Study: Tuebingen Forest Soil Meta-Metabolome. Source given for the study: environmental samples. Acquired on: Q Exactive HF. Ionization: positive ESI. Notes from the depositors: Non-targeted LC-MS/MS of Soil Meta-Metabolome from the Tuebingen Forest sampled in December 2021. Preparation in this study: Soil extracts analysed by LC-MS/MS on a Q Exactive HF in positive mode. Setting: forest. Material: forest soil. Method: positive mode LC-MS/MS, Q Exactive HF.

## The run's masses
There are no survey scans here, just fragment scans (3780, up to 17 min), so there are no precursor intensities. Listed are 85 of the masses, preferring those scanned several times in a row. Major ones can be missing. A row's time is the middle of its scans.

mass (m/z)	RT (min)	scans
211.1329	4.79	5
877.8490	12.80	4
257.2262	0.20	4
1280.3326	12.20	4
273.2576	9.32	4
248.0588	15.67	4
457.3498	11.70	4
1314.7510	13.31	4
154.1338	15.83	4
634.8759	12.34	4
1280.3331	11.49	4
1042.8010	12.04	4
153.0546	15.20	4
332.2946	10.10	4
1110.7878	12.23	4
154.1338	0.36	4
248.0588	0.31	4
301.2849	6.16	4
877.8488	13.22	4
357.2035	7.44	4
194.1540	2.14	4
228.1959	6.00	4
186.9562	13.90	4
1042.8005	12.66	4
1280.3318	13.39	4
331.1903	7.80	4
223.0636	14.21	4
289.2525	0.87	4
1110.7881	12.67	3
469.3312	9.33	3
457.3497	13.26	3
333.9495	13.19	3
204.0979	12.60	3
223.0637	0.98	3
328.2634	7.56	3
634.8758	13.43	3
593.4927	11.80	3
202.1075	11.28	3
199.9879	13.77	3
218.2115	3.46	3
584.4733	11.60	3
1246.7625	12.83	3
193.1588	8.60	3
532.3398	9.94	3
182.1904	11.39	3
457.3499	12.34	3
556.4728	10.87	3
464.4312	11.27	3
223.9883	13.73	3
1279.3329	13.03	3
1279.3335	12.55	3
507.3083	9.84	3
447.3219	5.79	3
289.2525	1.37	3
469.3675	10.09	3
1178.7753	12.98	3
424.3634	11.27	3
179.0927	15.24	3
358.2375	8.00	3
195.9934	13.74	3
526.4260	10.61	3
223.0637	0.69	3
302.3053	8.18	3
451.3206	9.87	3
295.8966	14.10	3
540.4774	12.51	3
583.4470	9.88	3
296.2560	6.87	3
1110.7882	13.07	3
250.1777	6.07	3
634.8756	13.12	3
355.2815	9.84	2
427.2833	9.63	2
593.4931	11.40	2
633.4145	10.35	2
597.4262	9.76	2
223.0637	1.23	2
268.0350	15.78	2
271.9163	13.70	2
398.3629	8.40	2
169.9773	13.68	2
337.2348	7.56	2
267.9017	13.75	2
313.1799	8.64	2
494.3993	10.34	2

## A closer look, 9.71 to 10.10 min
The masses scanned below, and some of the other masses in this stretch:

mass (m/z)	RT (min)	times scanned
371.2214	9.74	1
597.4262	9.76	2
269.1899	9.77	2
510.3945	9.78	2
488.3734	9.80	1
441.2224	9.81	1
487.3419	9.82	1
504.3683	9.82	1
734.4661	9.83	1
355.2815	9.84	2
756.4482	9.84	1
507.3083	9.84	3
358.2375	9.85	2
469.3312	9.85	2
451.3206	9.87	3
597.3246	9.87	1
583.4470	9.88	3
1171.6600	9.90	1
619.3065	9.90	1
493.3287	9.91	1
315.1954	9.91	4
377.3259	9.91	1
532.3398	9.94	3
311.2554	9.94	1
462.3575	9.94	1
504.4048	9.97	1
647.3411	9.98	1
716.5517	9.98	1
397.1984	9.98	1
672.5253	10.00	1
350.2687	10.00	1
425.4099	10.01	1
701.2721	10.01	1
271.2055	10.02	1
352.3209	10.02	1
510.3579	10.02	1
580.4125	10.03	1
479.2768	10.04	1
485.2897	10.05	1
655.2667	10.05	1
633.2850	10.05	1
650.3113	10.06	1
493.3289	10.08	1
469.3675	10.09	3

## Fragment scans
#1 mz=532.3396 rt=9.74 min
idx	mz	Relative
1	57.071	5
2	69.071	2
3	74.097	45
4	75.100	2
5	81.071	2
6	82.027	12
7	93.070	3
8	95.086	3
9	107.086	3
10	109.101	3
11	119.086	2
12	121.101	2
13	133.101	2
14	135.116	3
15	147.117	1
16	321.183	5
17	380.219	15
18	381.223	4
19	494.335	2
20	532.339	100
Composition C32H47NNaO4+; not identified further. This ion alone may not settle the call. (p = 0.92).
Assigned peaks: 532.339 C32H47NNaO4+ precursor | 380.219 C22H31NNaO3+ | 321.183 C20H26NaO2+ | 135.116 C10H15+ | 109.101 C8H13+ | 107.086 C8H11+ | 95.086 C7H11+ | 93.070 C7H9+ | 82.027 C2H5NNaO+ | 81.071 C6H9+ | 74.097 C4H12N+ | 57.071 C4H9+

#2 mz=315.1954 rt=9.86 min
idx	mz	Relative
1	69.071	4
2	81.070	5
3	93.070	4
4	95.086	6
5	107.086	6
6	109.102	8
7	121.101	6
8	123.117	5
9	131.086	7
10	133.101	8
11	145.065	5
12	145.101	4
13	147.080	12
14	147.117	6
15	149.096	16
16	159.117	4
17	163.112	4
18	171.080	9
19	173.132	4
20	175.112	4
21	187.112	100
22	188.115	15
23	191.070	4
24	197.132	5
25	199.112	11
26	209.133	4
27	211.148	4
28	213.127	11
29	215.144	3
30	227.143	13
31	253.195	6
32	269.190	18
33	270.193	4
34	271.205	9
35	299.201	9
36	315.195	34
[M+H]+ of C20H26O3. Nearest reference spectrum 1,4a-dimethyl-9-oxo-7-propan-2-yl-3,4,10,10a-tetrahydro-2H-phenanthrene-1-carboxylic acid, CC(C)c1ccc2c(c1)C(=O)CC1C(C)(C(=O)O)CCCC21C; the fit is partial, so an isomer is as likely. (Lipids and lipid-like molecules / Prenol lipids).
Assigned peaks: 315.195 C20H27O3+ precursor | 271.205 C19H27O+ loss of CO2 | 269.190 C19H25O+ loss of CH2O2 | 227.143 C16H19O+ loss of C4H8O2 | 213.127 C15H17O+ | 209.133 C16H17+ | 199.112 C14H15O+ | 197.132 C15H17+ | 187.112 C13H15O+ | 175.112 C12H15O+ | 173.132 C13H17+ | 171.080 C12H11O+ | 163.112 C11H15O+ | 159.117 C12H15+ | 149.096 C10H13O+ | 147.117 C11H15+ | 147.080 C10H11O+ | 145.065 C10H9O+ | 131.086 C10H11+ | 109.102 C8H13+ | 107.086 C8H11+ | 81.070 C6H9+ | 69.071 C5H9+

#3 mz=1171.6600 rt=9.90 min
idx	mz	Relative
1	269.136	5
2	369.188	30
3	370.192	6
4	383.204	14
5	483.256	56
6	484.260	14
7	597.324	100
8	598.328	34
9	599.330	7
Composition C58H100NaO22+; not identified further. This ion alone may not settle the call. Some main peaks are unassigned, so the spectrum may be mixed.

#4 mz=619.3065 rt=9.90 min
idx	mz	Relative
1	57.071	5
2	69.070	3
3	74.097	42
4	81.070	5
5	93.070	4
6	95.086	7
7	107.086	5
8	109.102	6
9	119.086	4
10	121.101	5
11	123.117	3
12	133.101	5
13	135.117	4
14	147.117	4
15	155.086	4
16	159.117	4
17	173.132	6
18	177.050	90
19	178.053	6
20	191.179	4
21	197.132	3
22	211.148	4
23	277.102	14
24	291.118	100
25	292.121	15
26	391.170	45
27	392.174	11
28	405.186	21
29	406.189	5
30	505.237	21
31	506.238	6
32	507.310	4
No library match. No confident formula. By mass alone: 173.132 C13H17+, 109.102 C8H13+, 107.086 C8H11+, 95.086 C7H11+.

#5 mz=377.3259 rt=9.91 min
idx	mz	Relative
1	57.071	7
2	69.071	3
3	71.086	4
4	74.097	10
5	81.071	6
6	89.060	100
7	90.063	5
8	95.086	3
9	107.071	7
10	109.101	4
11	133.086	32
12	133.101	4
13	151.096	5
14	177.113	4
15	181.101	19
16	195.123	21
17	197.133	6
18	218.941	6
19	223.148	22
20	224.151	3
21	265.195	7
C21H45O5+; most likely C21H44O5 as [M+H]+. No structure assigned. (p = 0.94). Class: Organooxygen compounds.
Ranked candidates for C21H44O5 [M+H]+: 2-[2-[2-(2-tridecoxyethoxy)ethoxy]ethoxy]ethanol, CCCCCCCCCCCCCOCCOCCOCCOCCO, p=0.51 | not listed, p=0.49
Assigned peaks: 195.123 C8H19O5+ | 151.096 C6H15O4+ | 107.071 C4H11O3+ | 81.071 C6H9+ | 71.086 C5H11+ | 57.071 C4H9+

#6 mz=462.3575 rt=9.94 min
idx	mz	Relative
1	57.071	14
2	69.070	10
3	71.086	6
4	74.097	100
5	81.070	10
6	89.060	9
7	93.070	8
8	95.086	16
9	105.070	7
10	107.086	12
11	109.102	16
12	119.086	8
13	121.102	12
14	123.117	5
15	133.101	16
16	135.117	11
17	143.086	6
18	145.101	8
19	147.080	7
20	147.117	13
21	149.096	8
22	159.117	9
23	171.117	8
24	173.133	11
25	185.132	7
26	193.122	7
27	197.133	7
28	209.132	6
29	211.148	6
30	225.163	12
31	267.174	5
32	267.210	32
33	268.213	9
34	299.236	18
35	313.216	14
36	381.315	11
Ion formula probably C28H48NO4+. (p = 0.89).
Assigned peaks: 381.315 C27H41O+ | 225.163 C17H21+ | 211.148 C16H19+ | 209.132 C16H17+ | 197.133 C15H17+ | 193.122 C12H17O2+ | 185.132 C14H17+ | 173.133 C13H17+ | 171.117 C13H15+ | 159.117 C12H15+ | 149.096 C10H13O+ | 147.117 C11H15+ | 147.080 C10H11O+ | 145.101 C11H13+ | 143.086 C11H11+ | 135.117 C10H15+ | 123.117 C9H15+ | 119.086 C9H11+ | 109.102 C8H13+ | 107.086 C8H11+ | 105.070 C8H9+ | 95.086 C7H11+ | 93.070 C7H9+ | 81.070 C6H9+ | 74.097 C4H12N+ | 71.086 C5H11+ | 69.070 C5H9+ | 57.071 C4H9+

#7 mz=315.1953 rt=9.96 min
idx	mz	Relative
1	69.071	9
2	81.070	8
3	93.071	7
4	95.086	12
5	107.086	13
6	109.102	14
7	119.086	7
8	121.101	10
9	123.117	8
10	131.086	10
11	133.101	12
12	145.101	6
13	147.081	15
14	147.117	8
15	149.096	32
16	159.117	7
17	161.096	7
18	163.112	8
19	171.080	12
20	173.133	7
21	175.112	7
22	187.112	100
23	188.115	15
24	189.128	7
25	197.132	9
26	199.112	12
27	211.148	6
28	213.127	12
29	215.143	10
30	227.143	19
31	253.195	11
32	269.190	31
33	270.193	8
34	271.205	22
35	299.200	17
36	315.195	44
Composition C20H27O3+; not identified further. (p = 1.00). Class: Prenol lipids.
Assigned peaks: 315.195 C20H27O3+ precursor | 271.205 C19H27O+ loss of CO2 | 269.190 C19H25O+ loss of CH2O2 | 253.195 C19H25+ loss of CH2O3 | 227.143 C16H19O+ loss of C4H8O2 | 215.143 C15H19O+ | 213.127 C15H17O+ | 211.148 C16H19+ | 199.112 C14H15O+ | 197.132 C15H17+ | 189.128 C13H17O+ | 187.112 C13H15O+ | 175.112 C12H15O+ | 173.133 C13H17+ | 171.080 C12H11O+ | 163.112 C11H15O+ | 161.096 C11H13O+ | 159.117 C12H15+ | 149.096 C10H13O+ | 147.117 C11H15+ | 147.081 C10H11O+ | 145.101 C11H13+ | 131.086 C10H11+ | 123.117 C9H15+ | 119.086 C9H11+ | 109.102 C8H13+ | 107.086 C8H11+ | 95.086 C7H11+ | 93.071 C7H9+ | 81.070 C6H9+ | 69.071 C5H9+

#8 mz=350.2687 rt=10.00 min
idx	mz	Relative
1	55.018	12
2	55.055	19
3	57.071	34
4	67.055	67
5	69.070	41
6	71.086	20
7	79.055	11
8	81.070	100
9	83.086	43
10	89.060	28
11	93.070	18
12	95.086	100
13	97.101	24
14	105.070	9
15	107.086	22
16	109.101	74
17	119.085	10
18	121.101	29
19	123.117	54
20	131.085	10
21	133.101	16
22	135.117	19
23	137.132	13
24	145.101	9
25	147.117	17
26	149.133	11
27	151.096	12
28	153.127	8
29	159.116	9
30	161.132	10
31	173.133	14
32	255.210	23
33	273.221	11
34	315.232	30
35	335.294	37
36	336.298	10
C21H36NO3+; most likely C21H32O3 as [M+NH4]+. No structure assigned. (p = 0.84).
Assigned peaks: 315.232 C21H31O2+ loss of H2O + NH3 | 273.221 C19H29O+ loss of C2H7NO2 | 255.210 C19H27+ | 173.133 C13H17+ | 159.116 C12H15+ | 153.127 C10H17O+ | 149.133 C11H17+ | 147.117 C11H15+ | 145.101 C11H13+ | 137.132 C10H17+ | 135.117 C10H15+ | 131.085 C10H11+ | 123.117 C9H15+ | 119.085 C9H11+ | 109.101 C8H13+ | 107.086 C8H11+ | 105.070 C8H9+ | 97.101 C7H13+ | 95.086 C7H11+ | 93.070 C7H9+ | 83.086 C6H11+ | 81.070 C6H9+ | 79.055 C6H7+ | 71.086 C5H11+ | 69.070 C5H9+ | 67.055 C5H7+ | 57.071 C4H9+ | 55.055 C4H7+ | 55.018 C3H3O+

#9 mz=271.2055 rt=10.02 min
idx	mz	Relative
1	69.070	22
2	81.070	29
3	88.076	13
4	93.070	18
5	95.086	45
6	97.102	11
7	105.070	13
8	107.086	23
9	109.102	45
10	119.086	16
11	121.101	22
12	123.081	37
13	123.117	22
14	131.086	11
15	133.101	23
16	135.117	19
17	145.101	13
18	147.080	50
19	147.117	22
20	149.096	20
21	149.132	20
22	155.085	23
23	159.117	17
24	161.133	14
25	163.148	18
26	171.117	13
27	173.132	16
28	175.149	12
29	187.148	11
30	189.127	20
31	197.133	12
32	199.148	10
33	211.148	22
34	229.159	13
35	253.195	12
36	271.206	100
Composition C19H27O+; not identified further. May be an in-source fragment. (p = 1.00).
Assigned peaks: 271.206 C19H27O+ precursor | 253.195 C19H25+ loss of H2O | 229.159 C16H21O+ loss of C3H6 | 211.148 C16H19+ loss of C3H8O | 199.148 C15H19+ loss of C4H8O | 197.133 C15H17+ loss of C4H10O | 189.127 C13H17O+ loss of C6H10 | 187.148 C14H19+ loss of C5H8O | 175.149 C13H19+ loss of C6H8O | 173.132 C13H17+ loss of C6H10O | 171.117 C13H15+ | 163.148 C12H19+ | 161.133 C12H17+ | 159.117 C12H15+ | 155.085 C12H11+ | 149.132 C11H17+ | 149.096 C10H13O+ | 147.117 C11H15+ | 147.080 C10H11O+ | 145.101 C11H13+ | 135.117 C10H15+ | 131.086 C10H11+ | 123.117 C9H15+ | 123.081 C8H11O+ | 119.086 C9H11+ | 109.102 C8H13+ | 107.086 C8H11+ | 105.070 C8H9+ | 97.102 C7H13+ | 95.086 C7H11+ | 93.070 C7H9+ | 81.070 C6H9+ | 69.070 C5H9+

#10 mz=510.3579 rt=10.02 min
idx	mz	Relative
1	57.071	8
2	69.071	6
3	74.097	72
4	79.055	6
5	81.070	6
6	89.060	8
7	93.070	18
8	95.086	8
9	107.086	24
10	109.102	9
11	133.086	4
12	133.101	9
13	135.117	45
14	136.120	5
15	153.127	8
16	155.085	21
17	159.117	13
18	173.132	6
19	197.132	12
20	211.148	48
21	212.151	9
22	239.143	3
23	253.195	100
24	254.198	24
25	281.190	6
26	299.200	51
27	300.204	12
Composition C32H48NO4+; not identified further. (p = 0.94).
Assigned peaks: 299.200 C20H27O2+ | 281.190 C20H25O+ | 253.195 C19H25+ | 211.148 C16H19+ | 197.132 C15H17+ | 173.132 C13H17+ | 159.117 C12H15+ | 155.085 C12H11+ | 153.127 C10H17O+ | 135.117 C10H15+ | 109.102 C8H13+ | 107.086 C8H11+ | 95.086 C7H11+ | 93.070 C7H9+ | 81.070 C6H9+ | 79.055 C6H7+ | 69.071 C5H9+ | 57.071 C4H9+

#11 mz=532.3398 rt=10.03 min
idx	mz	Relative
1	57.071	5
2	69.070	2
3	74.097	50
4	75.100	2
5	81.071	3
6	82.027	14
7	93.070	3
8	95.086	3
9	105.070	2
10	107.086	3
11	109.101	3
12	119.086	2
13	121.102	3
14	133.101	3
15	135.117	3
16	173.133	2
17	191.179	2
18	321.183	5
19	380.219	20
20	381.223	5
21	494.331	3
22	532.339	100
Composition C32H47NNaO4+; not identified further. This ion alone may not settle the call. (p = 0.93).
Assigned peaks: 532.339 C32H47NNaO4+ precursor | 380.219 C22H31NNaO3+ | 321.183 C20H26NaO2+ | 135.117 C10H15+ | 109.101 C8H13+ | 107.086 C8H11+ | 95.086 C7H11+ | 93.070 C7H9+ | 82.027 C2H5NNaO+ | 81.071 C6H9+ | 74.097 C4H12N+ | 57.071 C4H9+

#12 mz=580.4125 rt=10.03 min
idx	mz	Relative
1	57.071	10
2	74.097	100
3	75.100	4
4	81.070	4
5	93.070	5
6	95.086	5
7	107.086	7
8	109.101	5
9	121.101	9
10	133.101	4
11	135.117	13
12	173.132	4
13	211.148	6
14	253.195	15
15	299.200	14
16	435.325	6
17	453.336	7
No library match. Tentative formulas, best first: C33H59NO5P+, score 0.19. By mass alone: 135.117 C10H15+, 109.101 C8H13+, 107.086 C8H11+, 74.097 C4H12N+.

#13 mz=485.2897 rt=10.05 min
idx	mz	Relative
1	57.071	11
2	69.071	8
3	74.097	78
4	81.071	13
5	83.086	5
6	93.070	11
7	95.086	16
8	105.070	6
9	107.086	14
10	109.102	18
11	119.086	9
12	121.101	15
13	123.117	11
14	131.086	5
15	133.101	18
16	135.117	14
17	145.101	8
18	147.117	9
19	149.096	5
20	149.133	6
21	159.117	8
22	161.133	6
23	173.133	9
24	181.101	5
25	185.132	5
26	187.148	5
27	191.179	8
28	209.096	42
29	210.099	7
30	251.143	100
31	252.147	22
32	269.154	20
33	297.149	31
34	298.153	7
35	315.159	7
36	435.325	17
Ion formula probably C29H41O6+. (p = 0.59).
Assigned peaks: 315.159 C19H23O4+ | 297.149 C19H21O3+ | 269.154 C18H21O2+ | 251.143 C18H19O+ | 209.096 C15H13O+ | 191.179 C14H23+ | 187.148 C14H19+ | 185.132 C14H17+ | 181.101 C14H13+ | 173.133 C13H17+ | 161.133 C12H17+ | 159.117 C12H15+ | 149.133 C11H17+ | 149.096 C10H13O+ | 147.117 C11H15+ | 145.101 C11H13+ | 135.117 C10H15+ | 131.086 C10H11+ | 123.117 C9H15+ | 119.086 C9H11+ | 109.102 C8H13+ | 107.086 C8H11+ | 105.070 C8H9+ | 95.086 C7H11+ | 93.070 C7H9+ | 83.086 C6H11+ | 81.071 C6H9+ | 69.071 C5H9+ | 57.071 C4H9+

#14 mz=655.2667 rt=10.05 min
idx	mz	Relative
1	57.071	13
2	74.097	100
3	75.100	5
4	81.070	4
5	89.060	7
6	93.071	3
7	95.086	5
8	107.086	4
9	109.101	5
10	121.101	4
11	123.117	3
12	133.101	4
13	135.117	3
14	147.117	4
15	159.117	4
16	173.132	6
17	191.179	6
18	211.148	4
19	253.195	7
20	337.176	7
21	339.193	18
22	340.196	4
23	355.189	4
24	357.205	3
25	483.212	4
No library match. No confident formula. By mass alone: 173.132 C13H17+, 109.101 C8H13+, 95.086 C7H11+, 89.060 C4H9O2+.

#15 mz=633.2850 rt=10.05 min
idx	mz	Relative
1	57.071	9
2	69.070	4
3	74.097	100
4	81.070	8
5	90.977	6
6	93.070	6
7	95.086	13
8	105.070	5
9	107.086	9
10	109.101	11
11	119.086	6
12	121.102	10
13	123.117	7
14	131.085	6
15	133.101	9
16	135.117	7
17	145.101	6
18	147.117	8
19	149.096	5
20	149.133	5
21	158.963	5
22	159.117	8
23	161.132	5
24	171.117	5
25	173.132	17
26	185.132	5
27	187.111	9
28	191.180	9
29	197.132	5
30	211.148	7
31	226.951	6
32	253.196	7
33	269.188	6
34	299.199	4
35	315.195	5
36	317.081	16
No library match. No confident formula. By mass alone: 173.132 C13H17+, 159.117 C12H15+, 147.117 C11H15+, 145.101 C11H13+, 135.117 C10H15+, 131.085 C10H11+, 123.117 C9H15+, 119.086 C9H11+, 109.101 C8H13+, 107.086 C8H11+, 105.070 C8H9+, 95.086 C7H11+, 93.070 C7H9+.

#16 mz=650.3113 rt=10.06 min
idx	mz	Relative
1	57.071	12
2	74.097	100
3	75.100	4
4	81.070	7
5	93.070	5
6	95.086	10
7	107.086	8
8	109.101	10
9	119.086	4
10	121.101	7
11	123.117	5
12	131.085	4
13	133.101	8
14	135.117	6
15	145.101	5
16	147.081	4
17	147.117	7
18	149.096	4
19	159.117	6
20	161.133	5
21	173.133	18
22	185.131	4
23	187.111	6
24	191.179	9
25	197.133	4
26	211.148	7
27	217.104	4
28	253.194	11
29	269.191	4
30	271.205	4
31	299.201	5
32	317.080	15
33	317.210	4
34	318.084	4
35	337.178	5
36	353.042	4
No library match. No confident formula. By mass alone: 173.133 C13H17+, 159.117 C12H15+, 147.117 C11H15+, 135.117 C10H15+, 123.117 C9H15+, 109.101 C8H13+, 107.086 C8H11+, 95.086 C7H11+, 93.070 C7H9+, 81.070 C6H9+.

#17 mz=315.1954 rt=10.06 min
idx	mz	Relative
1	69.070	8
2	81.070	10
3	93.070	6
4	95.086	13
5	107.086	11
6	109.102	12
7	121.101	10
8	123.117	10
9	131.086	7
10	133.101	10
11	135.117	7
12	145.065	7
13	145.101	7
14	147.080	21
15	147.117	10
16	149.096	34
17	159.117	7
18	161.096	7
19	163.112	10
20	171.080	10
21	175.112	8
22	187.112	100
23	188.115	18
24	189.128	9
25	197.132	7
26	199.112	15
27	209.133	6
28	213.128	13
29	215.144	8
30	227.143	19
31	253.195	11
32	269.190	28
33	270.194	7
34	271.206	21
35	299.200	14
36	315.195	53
Composition C20H27O3+; not identified further. (p = 1.00). Class: Prenol lipids.
Assigned peaks: 315.195 C20H27O3+ precursor | 271.206 C19H27O+ loss of CO2 | 269.190 C19H25O+ loss of CH2O2 | 253.195 C19H25+ loss of CH2O3 | 227.143 C16H19O+ loss of C4H8O2 | 215.144 C15H19O+ | 213.128 C15H17O+ | 209.133 C16H17+ | 199.112 C14H15O+ | 197.132 C15H17+ | 189.128 C13H17O+ | 187.112 C13H15O+ | 175.112 C12H15O+ | 171.080 C12H11O+ | 163.112 C11H15O+ | 161.096 C11H13O+ | 159.117 C12H15+ | 149.096 C10H13O+ | 147.117 C11H15+ | 147.080 C10H11O+ | 145.101 C11H13+ | 145.065 C10H9O+ | 135.117 C10H15+ | 131.086 C10H11+ | 123.117 C9H15+ | 109.102 C8H13+ | 107.086 C8H11+ | 95.086 C7H11+ | 93.070 C7H9+ | 81.070 C6H9+ | 69.070 C5H9+

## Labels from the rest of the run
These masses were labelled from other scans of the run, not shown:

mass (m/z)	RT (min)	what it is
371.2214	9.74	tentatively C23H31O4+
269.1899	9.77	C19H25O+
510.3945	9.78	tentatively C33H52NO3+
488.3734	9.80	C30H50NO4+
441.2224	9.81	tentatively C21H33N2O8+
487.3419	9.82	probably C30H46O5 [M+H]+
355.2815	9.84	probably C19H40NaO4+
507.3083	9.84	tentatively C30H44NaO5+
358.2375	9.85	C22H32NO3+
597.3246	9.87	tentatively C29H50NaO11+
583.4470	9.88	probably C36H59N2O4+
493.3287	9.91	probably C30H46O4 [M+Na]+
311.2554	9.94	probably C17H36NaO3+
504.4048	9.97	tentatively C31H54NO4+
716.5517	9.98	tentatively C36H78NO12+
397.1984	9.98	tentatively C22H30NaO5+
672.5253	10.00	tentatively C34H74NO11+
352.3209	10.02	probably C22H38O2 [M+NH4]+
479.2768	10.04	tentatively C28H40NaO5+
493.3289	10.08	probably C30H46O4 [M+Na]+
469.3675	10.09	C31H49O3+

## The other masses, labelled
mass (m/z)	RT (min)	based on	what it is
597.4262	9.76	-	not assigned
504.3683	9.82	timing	probably [M+NH4]+ of the molecule that gives 487.3419 (C30H46O5)
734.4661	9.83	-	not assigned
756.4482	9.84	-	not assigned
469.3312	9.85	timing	probably [M+H-H2O]+ of the molecule that gives 487.3419 (C30H46O5)
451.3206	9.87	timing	probably [M+H-2H2O]+ of the molecule that gives 487.3419 (C30H46O5)
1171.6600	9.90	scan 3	probably C58H100NaO22+ (the spectrum may be mixed)
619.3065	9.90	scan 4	not assigned
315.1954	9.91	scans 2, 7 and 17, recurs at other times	tentatively 1,4a-dimethyl-9-oxo-7-propan-2-yl-3,4,10,10a-tetrahydro-2H-phenanthrene-1-carboxylic acid or an isomer, C20H26O3 [M+H]+ (perhaps background, or a peak's tail)
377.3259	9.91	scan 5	probably C21H44O5 [M+H]+
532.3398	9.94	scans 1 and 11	probably C32H47NNaO4+
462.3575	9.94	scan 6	tentatively C28H48NO4+
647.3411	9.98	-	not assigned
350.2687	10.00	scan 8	probably C21H32O3 [M+NH4]+
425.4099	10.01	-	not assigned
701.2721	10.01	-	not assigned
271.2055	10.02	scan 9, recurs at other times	C19H27O+ (perhaps background, or a peak's tail)
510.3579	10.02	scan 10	C32H48NO4+
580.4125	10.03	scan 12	not assigned
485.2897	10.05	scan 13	tentatively C29H41O6+
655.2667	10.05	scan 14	not assigned
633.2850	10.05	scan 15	not assigned
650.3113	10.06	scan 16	not assigned

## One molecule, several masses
- At 9.82 min, 4 masses probably come from one molecule, C30H46O5: 487.3419 [M+H]+, 504.3683 [M+NH4]+, 469.3312 [M+H-H2O]+ and 451.3206 [M+H-2H2O]+.